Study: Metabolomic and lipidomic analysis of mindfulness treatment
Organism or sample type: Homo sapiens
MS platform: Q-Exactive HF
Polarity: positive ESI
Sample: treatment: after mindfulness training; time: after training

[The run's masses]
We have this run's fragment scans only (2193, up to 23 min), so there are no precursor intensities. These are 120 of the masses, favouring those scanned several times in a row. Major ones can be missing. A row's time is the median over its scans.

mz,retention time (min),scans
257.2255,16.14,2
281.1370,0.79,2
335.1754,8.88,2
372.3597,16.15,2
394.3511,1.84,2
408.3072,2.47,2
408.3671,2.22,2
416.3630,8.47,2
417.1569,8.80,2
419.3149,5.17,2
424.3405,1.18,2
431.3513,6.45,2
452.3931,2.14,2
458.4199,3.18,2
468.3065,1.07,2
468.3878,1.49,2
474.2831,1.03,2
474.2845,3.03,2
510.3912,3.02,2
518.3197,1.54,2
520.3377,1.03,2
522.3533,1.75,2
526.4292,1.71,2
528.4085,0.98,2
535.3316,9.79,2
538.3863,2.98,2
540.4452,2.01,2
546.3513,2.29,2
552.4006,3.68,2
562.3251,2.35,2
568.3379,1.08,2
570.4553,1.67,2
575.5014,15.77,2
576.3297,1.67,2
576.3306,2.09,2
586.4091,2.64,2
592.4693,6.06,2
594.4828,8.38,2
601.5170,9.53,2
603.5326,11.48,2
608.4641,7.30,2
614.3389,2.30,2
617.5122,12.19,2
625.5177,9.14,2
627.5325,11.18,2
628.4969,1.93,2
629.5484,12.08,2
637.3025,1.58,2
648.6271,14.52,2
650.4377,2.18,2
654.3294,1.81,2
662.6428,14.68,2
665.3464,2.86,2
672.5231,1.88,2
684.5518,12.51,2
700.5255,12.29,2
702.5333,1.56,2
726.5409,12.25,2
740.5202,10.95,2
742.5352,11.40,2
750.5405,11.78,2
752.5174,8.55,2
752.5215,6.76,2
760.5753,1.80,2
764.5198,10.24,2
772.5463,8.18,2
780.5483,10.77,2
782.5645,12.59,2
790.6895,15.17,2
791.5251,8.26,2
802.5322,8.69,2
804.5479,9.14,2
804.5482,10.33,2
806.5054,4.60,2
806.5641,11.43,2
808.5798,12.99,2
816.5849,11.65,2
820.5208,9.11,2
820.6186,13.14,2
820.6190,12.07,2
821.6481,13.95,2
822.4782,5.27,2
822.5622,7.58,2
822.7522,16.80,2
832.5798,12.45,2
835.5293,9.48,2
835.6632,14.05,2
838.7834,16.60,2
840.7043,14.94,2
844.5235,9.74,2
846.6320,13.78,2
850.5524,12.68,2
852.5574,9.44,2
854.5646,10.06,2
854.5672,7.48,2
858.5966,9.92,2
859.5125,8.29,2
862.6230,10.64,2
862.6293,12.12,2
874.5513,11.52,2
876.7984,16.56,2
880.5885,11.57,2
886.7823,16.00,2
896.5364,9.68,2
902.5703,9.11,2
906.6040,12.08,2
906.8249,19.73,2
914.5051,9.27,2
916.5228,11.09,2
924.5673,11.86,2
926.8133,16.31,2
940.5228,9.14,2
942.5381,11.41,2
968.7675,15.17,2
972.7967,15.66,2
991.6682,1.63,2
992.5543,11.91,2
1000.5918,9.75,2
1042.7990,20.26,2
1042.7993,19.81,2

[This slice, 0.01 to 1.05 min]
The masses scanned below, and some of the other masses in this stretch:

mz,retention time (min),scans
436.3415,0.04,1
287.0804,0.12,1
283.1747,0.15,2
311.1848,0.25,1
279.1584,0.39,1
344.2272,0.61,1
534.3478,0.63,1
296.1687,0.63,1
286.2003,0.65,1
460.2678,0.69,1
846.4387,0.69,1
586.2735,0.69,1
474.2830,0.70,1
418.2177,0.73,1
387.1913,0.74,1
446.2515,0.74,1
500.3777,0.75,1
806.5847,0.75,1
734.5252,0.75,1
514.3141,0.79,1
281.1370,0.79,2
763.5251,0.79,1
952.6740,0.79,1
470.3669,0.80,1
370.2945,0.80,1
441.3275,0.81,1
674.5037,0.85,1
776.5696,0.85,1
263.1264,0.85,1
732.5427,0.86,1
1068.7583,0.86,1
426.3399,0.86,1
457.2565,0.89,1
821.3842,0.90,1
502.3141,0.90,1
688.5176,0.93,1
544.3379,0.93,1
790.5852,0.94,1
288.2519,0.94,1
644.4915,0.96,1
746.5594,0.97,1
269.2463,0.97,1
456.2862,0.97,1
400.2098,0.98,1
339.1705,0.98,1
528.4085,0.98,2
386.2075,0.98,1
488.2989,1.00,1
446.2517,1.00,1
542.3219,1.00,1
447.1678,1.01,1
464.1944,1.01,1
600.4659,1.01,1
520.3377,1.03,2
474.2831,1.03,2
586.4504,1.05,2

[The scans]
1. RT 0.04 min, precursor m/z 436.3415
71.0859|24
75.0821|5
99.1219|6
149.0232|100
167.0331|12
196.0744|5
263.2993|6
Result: C26H46NO4+; most likely C26H42O4 as [M+NH4]+. No structure assigned. Confidence 0.92. Likely class: Benzene and substituted derivatives.
Annotated peaks:
  167.0331 C8H7O4+
  149.0232 C8H5O3+
  71.0859 C5H11+
Candidates for C26H42O4 [M+NH4]+, with the chance of each:
  Dinonyl phthalate, CCCCCCCCCOC(=O)c1ccccc1C(=O)OCCCCCCCCC: 0.11
  Octyl decyl phthalate, CCCCCCCCCCOC(=O)c1ccccc1C(=O)OCCCCCCCC: 0.05
  1-O-heptyl 2-O-undecyl benzene-1,2-dicarboxylate, CCCCCCCCCCCOC(=O)c1ccccc1C(=O)OCCCCCCC: 0.04
  bis(2-ethylheptyl) benzene-1,2-dicarboxylate, CCCCCC(CC)COC(=O)c1ccccc1C(=O)OCC(CC)CCCCC: 0.03
  other: 0.77

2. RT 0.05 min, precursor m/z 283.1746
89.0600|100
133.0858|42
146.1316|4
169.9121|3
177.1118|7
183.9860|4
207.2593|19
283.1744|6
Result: Likely Hexaethylene glycol, OCCOCCOCCOCCOCCOCCO or a close isomer (C12H26O7, [M+H]+). Confidence 0.79. Likely class: Organooxygen compounds.
Annotated peaks:
  283.1744 C12H27O7+ (precursor)
  177.1118 C8H17O4+ loss of C4H10O3
  133.0858 C6H13O3+ loss of C6H14O4
  89.0600 C4H9O2+ loss of C8H18O5
Candidates for C12H26O7 [M+H]+, with the chance of each:
  Hexaethylene glycol, OCCOCCOCCOCCOCCOCCO: 0.41
  other: 0.59

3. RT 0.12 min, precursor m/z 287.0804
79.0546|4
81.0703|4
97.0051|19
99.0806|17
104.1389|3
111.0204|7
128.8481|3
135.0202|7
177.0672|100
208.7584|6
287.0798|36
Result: [M+H]+ of C9H20O6P2; a weak lead is CCC1(COP(C)(=O)OC)COP(C)(=O)OC1 or something close to it. Confidence 0.53. Likely class: Organooxygen compounds.
Annotated peaks:
  287.0798 C9H21O6P2+ (precursor)
  177.0672 C7H14O3P+ loss of C2H7O3P
  135.0202 C4H8O3P+ loss of C5H13O3P
  111.0204 C2H8O3P+ loss of C7H13O3P
  99.0806 C6H11O+ loss of C3H10O5P2
  97.0051 CH6O3P+ loss of C8H15O3P
  81.0703 C6H9+
Candidates for C9H20O6P2 [M+H]+, with the chance of each:
  CCC1(COP(C)(=O)OC)COP(C)(=O)OC1: 0.46
  other: 0.54

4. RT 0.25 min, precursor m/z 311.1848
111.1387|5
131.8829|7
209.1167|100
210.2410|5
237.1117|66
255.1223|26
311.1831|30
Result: C17H27O5+; most likely C17H26O5 as [M+H]+. No structure assigned. Confidence 0.82.
Annotated peaks:
  311.1831 C17H27O5+ (precursor)
  255.1223 C13H19O5+ loss of C4H8
  237.1117 C13H17O4+ loss of C4H10O
  209.1167 C12H17O3+ loss of C5H10O2

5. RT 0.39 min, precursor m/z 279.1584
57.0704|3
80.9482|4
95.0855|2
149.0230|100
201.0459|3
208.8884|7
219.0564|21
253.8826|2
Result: C16H23O4+; most likely C16H22O4 as [M+H]+. No structure assigned. Confidence 0.98. Likely class: Benzene and substituted derivatives.
Annotated peaks:
  149.0230 C8H5O3+ loss of C8H18O

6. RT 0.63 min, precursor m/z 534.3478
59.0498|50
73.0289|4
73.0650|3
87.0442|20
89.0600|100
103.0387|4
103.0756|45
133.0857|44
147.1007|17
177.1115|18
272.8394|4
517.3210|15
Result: [M+NH4]+ of C23H48O12, probably COCCOCCOCCOCCOCCOCCOCCOCCOCCOCCOCCO. Confidence 0.72. Likely class: Organooxygen compounds.
Annotated peaks:
  517.3210 C23H49O12+ loss of NH3
  177.1115 C8H17O4+
  147.1007 C7H15O3+
  133.0857 C6H13O3+
  103.0756 C5H11O2+
  103.0387 C4H7O3+
  89.0600 C4H9O2+
  87.0442 C4H7O2+
  73.0289 C3H5O2+
  59.0498 C3H7O+
Candidates for C23H48O12 [M+NH4]+, with the chance of each:
  COCCOCCOCCOCCOCCOCCOCCOCCOCCOCCOCCO: 0.72
  other: 0.28

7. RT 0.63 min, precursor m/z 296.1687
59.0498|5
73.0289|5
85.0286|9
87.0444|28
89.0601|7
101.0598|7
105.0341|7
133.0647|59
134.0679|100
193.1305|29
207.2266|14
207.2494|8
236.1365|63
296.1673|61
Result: Small ions: 101.0598 C5H9O2+, 89.0601 C4H9O2+, 87.0444 C4H7O2+, 85.0286 C4H5O2+, 73.0289 C3H5O2+, 59.0498 C3H7O+.

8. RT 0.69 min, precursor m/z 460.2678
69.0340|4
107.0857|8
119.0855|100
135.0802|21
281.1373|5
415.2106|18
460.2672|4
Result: Precursor loses C2H7N to 415.2106. Formula candidates: C26H38NO6+, score 0.88. Under C26H38NO6+: fragment formulas: 415.2106 C24H31O6+, 135.0802 C9H11O+, 119.0855 C9H11+, 107.0857 C8H11+. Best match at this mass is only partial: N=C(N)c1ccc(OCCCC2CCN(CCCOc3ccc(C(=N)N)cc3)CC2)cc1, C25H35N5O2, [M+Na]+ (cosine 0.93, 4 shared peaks).

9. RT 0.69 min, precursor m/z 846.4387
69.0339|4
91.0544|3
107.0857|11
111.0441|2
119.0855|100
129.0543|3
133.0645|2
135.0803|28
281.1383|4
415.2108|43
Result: Small ions: 135.0803 C9H11O+, 119.0855 C9H11+, 107.0857 C8H11+.

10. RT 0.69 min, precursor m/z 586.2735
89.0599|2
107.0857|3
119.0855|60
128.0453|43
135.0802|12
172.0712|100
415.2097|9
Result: Small ions: 172.0712 C6H10N3O3+, 119.0855 C9H11+. Formula candidates: C30H40N3O9+, score 0.12.

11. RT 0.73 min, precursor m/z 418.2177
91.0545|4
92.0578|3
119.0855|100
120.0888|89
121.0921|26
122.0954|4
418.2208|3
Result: Small ions: 119.0855 C9H11+. Formula candidates: C18H32N3O8+, score 0.10.

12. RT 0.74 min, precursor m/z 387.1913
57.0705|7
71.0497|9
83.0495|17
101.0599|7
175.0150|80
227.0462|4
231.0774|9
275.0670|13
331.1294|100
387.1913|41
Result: Ion formula probably C21H27N2O5+. Confidence 0.75.
Annotated peaks:
  387.1913 C21H27N2O5+ (precursor)
  331.1294 C17H19N2O5+ loss of C4H8
  275.0670 C13H11N2O5+ loss of C8H16
  231.0774 C12H11N2O3+ loss of C9H16O2
  227.0462 C12H7N2O3+ loss of C9H20O2
  101.0599 C5H9O2+
  83.0495 C5H7O+
  71.0497 C4H7O+
  57.0705 C4H9+

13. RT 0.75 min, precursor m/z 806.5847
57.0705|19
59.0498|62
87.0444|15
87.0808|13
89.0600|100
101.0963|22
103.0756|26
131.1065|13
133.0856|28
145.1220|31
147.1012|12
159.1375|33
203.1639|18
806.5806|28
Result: C39H84NO15+; most likely C39H80O15 as [M+NH4]+. No structure assigned. Confidence 0.78. Likely class: Organooxygen compounds.
Annotated peaks:
  806.5806 C39H84NO15+ (precursor)
  203.1639 C11H23O3+
  159.1375 C9H19O2+
  147.1012 C7H15O3+
  145.1220 C8H17O2+
  133.0856 C6H13O3+
  131.1065 C7H15O2+
  103.0756 C5H11O2+
  101.0963 C6H13O+
  89.0600 C4H9O2+
  87.0808 C5H11O+
  87.0444 C4H7O2+
  59.0498 C3H7O+
  57.0705 C4H9+

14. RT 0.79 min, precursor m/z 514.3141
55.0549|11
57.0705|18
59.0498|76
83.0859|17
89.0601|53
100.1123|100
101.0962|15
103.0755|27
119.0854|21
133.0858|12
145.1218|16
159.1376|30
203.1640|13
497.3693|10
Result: Formula candidates: C30H44NO6+, score 0.75. Under C30H44NO6+: fragment formulas: 203.1640 C11H23O3+, 159.1376 C9H19O2+, 145.1218 C8H17O2+, 119.0854 C9H11+, 103.0755 C5H11O2+, 101.0962 C6H13O+, 100.1123 C6H14N+, 83.0859 C6H11+, 59.0498 C3H7O+, 57.0705 C4H9+, 55.0549 C4H7+.

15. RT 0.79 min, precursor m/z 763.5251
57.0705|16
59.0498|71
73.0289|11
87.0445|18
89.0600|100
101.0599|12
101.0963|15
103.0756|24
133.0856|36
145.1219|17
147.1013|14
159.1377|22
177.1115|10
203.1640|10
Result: Small ions: 103.0756 C5H11O2+, 101.0963 C6H13O+, 101.0599 C5H9O2+, 89.0600 C4H9O2+, 87.0445 C4H7O2+, 73.0289 C3H5O2+, 59.0498 C3H7O+, 57.0705 C4H9+.

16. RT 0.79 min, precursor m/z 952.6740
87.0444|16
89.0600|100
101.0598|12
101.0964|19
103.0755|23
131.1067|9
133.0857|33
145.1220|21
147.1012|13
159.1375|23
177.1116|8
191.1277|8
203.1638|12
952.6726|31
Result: Small ions: 131.1067 C7H15O2+, 103.0755 C5H11O2+, 101.0964 C6H13O+, 101.0598 C5H9O2+, 89.0600 C4H9O2+, 87.0444 C4H7O2+.

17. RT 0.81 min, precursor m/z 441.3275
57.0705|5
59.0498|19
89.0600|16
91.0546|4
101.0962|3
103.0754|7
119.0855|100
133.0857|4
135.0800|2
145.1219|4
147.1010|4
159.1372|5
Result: Small ions: 119.0855 C9H11+, 103.0754 C5H11O2+, 89.0600 C4H9O2+, 59.0498 C3H7O+, 57.0705 C4H9+.

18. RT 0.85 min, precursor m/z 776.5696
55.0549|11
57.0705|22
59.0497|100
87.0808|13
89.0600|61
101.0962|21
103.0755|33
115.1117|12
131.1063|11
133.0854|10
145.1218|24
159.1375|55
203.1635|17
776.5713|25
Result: C38H82NO14+; most likely C38H78O14 as [M+NH4]+. No structure assigned. Confidence 0.79.
Annotated peaks:
  776.5713 C38H82NO14+ (precursor)
  203.1635 C11H23O3+
  159.1375 C9H19O2+
  145.1218 C8H17O2+
  133.0854 C6H13O3+
  131.1063 C7H15O2+
  115.1117 C7H15O+
  103.0755 C5H11O2+
  101.0962 C6H13O+
  89.0600 C4H9O2+
  87.0808 C5H11O+
  59.0497 C3H7O+
  57.0705 C4H9+
  55.0549 C4H7+

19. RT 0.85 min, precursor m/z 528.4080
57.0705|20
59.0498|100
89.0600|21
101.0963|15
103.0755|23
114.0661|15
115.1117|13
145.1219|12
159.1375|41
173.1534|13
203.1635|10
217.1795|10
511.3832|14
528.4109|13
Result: C26H58NO9+; most likely C26H54O9 as [M+NH4]+. No structure assigned. Confidence 0.89. Likely class: Organooxygen compounds.
Annotated peaks:
  528.4109 C26H58NO9+ (precursor)
  511.3832 C26H55O9+ loss of NH3
  217.1795 C12H25O3+
  203.1635 C11H23O3+
  173.1534 C10H21O2+
  159.1375 C9H19O2+
  145.1219 C8H17O2+
  115.1117 C7H15O+
  103.0755 C5H11O2+
  101.0963 C6H13O+
  89.0600 C4H9O2+
  59.0498 C3H7O+
  57.0705 C4H9+

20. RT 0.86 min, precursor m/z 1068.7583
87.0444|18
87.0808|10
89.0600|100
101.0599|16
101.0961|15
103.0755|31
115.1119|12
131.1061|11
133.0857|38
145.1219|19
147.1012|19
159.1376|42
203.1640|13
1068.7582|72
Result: Small ions: 115.1119 C7H15O+, 103.0755 C5H11O2+, 101.0961 C6H13O+, 101.0599 C5H9O2+, 89.0600 C4H9O2+, 87.0808 C5H11O+, 87.0444 C4H7O2+.

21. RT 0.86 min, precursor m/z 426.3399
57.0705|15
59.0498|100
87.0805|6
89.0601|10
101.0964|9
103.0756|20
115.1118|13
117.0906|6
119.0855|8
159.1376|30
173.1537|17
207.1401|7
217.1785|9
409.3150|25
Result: C21H48NO7+; most likely C21H44O7 as [M+NH4]+. No structure assigned. Confidence 0.84.
Annotated peaks:
  409.3150 C21H45O7+ loss of NH3
  173.1537 C10H21O2+
  159.1376 C9H19O2+
  119.0855 C9H11+
  117.0906 C6H13O2+
  115.1118 C7H15O+
  103.0756 C5H11O2+
  101.0964 C6H13O+
  89.0601 C4H9O2+
  87.0805 C5H11O+
  59.0498 C3H7O+
  57.0705 C4H9+

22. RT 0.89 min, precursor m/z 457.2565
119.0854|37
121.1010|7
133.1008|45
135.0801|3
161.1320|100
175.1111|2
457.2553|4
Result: Formula candidates: C27H37O6+, score 0.84. Under C27H37O6+: assigned ions: 161.1320 C12H17+, 133.1008 C10H13+, 121.1010 C9H13+, 119.0854 C9H11+.

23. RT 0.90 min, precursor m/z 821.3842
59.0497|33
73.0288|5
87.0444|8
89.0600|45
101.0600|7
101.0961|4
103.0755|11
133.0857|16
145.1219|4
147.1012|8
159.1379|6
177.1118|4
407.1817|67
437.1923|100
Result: Small ions: 159.1379 C9H19O2+, 103.0755 C5H11O2+, 101.0600 C5H9O2+, 89.0600 C4H9O2+, 87.0444 C4H7O2+, 73.0288 C3H5O2+, 59.0497 C3H7O+.

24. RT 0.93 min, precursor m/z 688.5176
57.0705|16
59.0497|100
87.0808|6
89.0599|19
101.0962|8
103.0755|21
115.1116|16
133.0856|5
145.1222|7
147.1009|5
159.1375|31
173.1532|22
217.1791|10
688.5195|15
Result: C34H74NO12+; most likely C34H70O12 as [M+NH4]+. No structure assigned. Confidence 0.89. Likely class: Organooxygen compounds.
Annotated peaks:
  688.5195 C34H74NO12+ (precursor)
  217.1791 C12H25O3+
  173.1532 C10H21O2+
  159.1375 C9H19O2+
  147.1009 C7H15O3+
  145.1222 C8H17O2+
  133.0856 C6H13O3+
  115.1116 C7H15O+
  103.0755 C5H11O2+
  101.0962 C6H13O+
  89.0599 C4H9O2+
  87.0808 C5H11O+
  59.0497 C3H7O+
  57.0705 C4H9+

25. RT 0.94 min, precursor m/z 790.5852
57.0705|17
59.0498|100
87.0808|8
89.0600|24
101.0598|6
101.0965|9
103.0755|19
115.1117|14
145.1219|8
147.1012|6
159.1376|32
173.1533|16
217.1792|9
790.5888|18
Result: C39H84NO14+; most likely C39H80O14 as [M+NH4]+. No structure assigned. Confidence 0.81.
Annotated peaks:
  790.5888 C39H84NO14+ (precursor)
  217.1792 C12H25O3+
  173.1533 C10H21O2+
  159.1376 C9H19O2+
  147.1012 C7H15O3+
  145.1219 C8H17O2+
  115.1117 C7H15O+
  103.0755 C5H11O2+
  101.0965 C6H13O+
  101.0598 C5H9O2+
  89.0600 C4H9O2+
  87.0808 C5H11O+
  59.0498 C3H7O+
  57.0705 C4H9+

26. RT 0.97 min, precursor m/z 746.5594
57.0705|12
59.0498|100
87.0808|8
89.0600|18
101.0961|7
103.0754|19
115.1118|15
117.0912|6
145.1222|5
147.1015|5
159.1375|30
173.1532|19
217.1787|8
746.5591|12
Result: C37H80NO13+; most likely C37H76O13 as [M+NH4]+. No structure assigned. Confidence 0.76. Likely class: Organooxygen compounds.
Annotated peaks:
  746.5591 C37H80NO13+ (precursor)
  173.1532 C10H21O2+
  159.1375 C9H19O2+
  147.1015 C7H15O3+
  145.1222 C8H17O2+
  117.0912 C6H13O2+
  115.1118 C7H15O+
  103.0754 C5H11O2+
  101.0961 C6H13O+
  89.0600 C4H9O2+
  87.0808 C5H11O+
  59.0498 C3H7O+
  57.0705 C4H9+

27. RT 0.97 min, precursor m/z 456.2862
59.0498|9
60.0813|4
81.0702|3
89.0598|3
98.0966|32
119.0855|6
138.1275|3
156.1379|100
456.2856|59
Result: Small ions: 119.0855 C9H11+, 98.0966 C6H12N+, 59.0498 C3H7O+.

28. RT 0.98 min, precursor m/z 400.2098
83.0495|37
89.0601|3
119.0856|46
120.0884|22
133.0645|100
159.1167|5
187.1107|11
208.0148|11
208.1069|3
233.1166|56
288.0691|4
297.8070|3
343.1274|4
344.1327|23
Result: Small ions: 159.1167 C12H15+, 119.0856 C9H11+, 83.0495 C5H7O+.

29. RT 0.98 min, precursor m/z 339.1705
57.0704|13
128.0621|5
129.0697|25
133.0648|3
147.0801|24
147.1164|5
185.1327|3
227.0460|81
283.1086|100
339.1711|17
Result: Precursor loses C4H8 to 283.1086. Small ions: 129.0697 C10H9+, 57.0704 C4H9+. Formula candidates: C20H23N2O3+, score 0.24.

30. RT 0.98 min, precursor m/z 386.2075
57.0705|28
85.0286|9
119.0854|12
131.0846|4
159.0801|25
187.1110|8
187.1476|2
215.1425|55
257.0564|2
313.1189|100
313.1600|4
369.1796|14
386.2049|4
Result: Small ions: 119.0854 C9H11+, 85.0286 C4H5O2+, 57.0705 C4H9+. Formula candidates: C21H28N3O4+, score 0.49.

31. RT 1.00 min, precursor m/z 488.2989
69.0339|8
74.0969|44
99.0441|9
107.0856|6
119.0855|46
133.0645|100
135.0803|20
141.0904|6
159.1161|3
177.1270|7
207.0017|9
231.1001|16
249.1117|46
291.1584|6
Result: Small ions: 135.0803 C9H11O+, 119.0855 C9H11+, 107.0856 C8H11+, 99.0441 C5H7O2+, 74.0969 C4H12N+, 69.0339 C4H5O+.

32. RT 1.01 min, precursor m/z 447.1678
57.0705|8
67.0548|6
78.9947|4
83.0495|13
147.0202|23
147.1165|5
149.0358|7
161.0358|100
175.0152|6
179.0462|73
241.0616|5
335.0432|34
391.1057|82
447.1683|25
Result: Ion formula probably C20H33O7P2+. Another ion of the same compound would help confirm this. Confidence 0.73.
Annotated peaks:
  447.1683 C20H33O7P2+ (precursor)
  391.1057 C16H25O7P2+ loss of C4H8
  335.0432 C12H17O7P2+ loss of C8H16
  241.0616 C11H14O4P+
  179.0462 C6H12O4P+
  175.0152 C6H8O4P+
  161.0358 C6H10O3P+
  149.0358 C5H10O3P+
  147.1165 C11H15+
  147.0202 C5H8O3P+
  83.0495 C5H7O+
  67.0548 C5H7+
  57.0705 C4H9+

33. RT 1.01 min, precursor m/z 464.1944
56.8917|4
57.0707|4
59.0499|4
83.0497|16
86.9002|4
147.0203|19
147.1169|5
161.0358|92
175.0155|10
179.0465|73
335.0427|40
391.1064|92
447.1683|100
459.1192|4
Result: C20H36NO7P2+; most likely C20H32O7P2 as [M+NH4]+. No structure assigned. Confidence 0.74.
Annotated peaks:
  447.1683 C20H33O7P2+ loss of NH3
  391.1064 C16H25O7P2+ loss of C4H11N
  179.0465 C6H12O4P+
  175.0155 C6H8O4P+
  161.0358 C6H10O3P+
  147.1169 C11H15+
  147.0203 C5H8O3P+
  83.0497 C5H7O+
  59.0499 C3H7O+
  57.0707 C4H9+
Candidates for C20H32O7P2 [M+NH4]+, with the chance of each:
  CC(C)(C)c1ccc(OP2(=O)OCC3(COP(C)(=O)OC3)CO2)c(C(C)(C)C)c1 (in silico): 0.19
  other: 0.81

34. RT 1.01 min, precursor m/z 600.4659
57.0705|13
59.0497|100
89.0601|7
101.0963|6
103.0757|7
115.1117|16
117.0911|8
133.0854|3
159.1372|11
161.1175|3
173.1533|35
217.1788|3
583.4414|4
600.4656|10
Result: C30H66NO10+; most likely C30H62O10 as [M+NH4]+. No structure assigned. Confidence 0.83.
Annotated peaks:
  600.4656 C30H66NO10+ (precursor)
  173.1533 C10H21O2+
  159.1372 C9H19O2+
  117.0911 C6H13O2+
  115.1117 C7H15O+
  103.0757 C5H11O2+
  101.0963 C6H13O+
  89.0601 C4H9O2+
  59.0497 C3H7O+
  57.0705 C4H9+

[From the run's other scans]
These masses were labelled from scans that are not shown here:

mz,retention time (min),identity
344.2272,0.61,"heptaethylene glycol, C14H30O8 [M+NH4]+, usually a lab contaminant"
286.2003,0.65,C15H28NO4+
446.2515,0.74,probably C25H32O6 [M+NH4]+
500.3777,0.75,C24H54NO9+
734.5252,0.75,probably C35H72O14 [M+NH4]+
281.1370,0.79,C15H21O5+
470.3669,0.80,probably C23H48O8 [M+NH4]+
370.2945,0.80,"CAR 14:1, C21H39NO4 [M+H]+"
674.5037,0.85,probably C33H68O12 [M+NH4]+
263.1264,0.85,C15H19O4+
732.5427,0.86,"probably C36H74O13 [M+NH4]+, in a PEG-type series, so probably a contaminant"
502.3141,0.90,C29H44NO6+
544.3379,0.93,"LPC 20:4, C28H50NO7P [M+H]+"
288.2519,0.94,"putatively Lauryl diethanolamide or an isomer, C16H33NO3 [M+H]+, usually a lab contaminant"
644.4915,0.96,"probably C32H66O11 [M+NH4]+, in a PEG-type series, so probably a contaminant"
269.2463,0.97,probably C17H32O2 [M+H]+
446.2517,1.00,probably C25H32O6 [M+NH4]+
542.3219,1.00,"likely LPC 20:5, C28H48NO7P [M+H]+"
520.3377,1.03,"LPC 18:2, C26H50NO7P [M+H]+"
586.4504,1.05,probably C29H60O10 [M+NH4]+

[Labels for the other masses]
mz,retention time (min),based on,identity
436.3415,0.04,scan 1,probably C26H42O4 [M+NH4]+
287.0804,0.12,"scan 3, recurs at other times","tentatively CCC1(COP(C)(=O)OC)COP(C)(=O)OC1 or an isomer, C9H20O6P2 [M+H]+, usually a lab contaminant (perhaps background, or a peak's tail)"
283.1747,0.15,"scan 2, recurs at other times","likely Hexaethylene glycol or an isomer, C12H26O7 [M+H]+, usually a lab contaminant (perhaps background, or a peak's tail)"
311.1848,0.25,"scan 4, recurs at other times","probably C17H26O5 [M+H]+ (perhaps background, or a peak's tail)"
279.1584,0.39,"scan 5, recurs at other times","probably C16H22O4 [M+H]+ (perhaps background, or a peak's tail)"
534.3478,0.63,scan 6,"likely COCCOCCOCCOCCOCCOCCOCCOCCOCCOCCOCCO, C23H48O12 [M+NH4]+, usually a lab contaminant"
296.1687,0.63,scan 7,unknown
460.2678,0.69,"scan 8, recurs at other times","unknown (perhaps background, or a peak's tail)"
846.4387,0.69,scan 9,unknown
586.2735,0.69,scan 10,unknown
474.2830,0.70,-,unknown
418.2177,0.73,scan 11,unknown
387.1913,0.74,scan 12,tentatively C21H27N2O5+
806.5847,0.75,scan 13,probably C39H80O15 [M+NH4]+
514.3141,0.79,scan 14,unknown
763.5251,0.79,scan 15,unknown
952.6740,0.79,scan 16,unknown
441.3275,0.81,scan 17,unknown
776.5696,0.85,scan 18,"probably C38H78O14 [M+NH4]+, in a PEG-type series, so probably a contaminant"
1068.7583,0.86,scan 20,unknown
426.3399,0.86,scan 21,probably C21H44O7 [M+NH4]+
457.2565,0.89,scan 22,unknown
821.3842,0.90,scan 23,unknown
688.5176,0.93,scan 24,"probably C34H70O12 [M+NH4]+, in a PEG-type series, so probably a contaminant"
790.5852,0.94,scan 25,probably C39H80O14 [M+NH4]+
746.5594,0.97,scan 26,probably C37H76O13 [M+NH4]+
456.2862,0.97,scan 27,unknown
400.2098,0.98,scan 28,unknown
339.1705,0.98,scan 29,unknown
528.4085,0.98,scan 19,probably C26H54O9 [M+NH4]+
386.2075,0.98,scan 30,unknown
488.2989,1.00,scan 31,unknown
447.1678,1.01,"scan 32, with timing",probably [M+H]+ of the molecule that gives 464.1944 (C20H32O7P2)
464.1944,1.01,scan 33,probably C20H32O7P2 [M+NH4]+
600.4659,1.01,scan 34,"probably C30H62O10 [M+NH4]+, in a PEG-type series, so probably a contaminant"
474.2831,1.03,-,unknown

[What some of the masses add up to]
- At 1.01 min, 2 masses probably come from one molecule, C20H32O7P2: 464.1944 [M+NH4]+ and 447.1678 [M+H]+.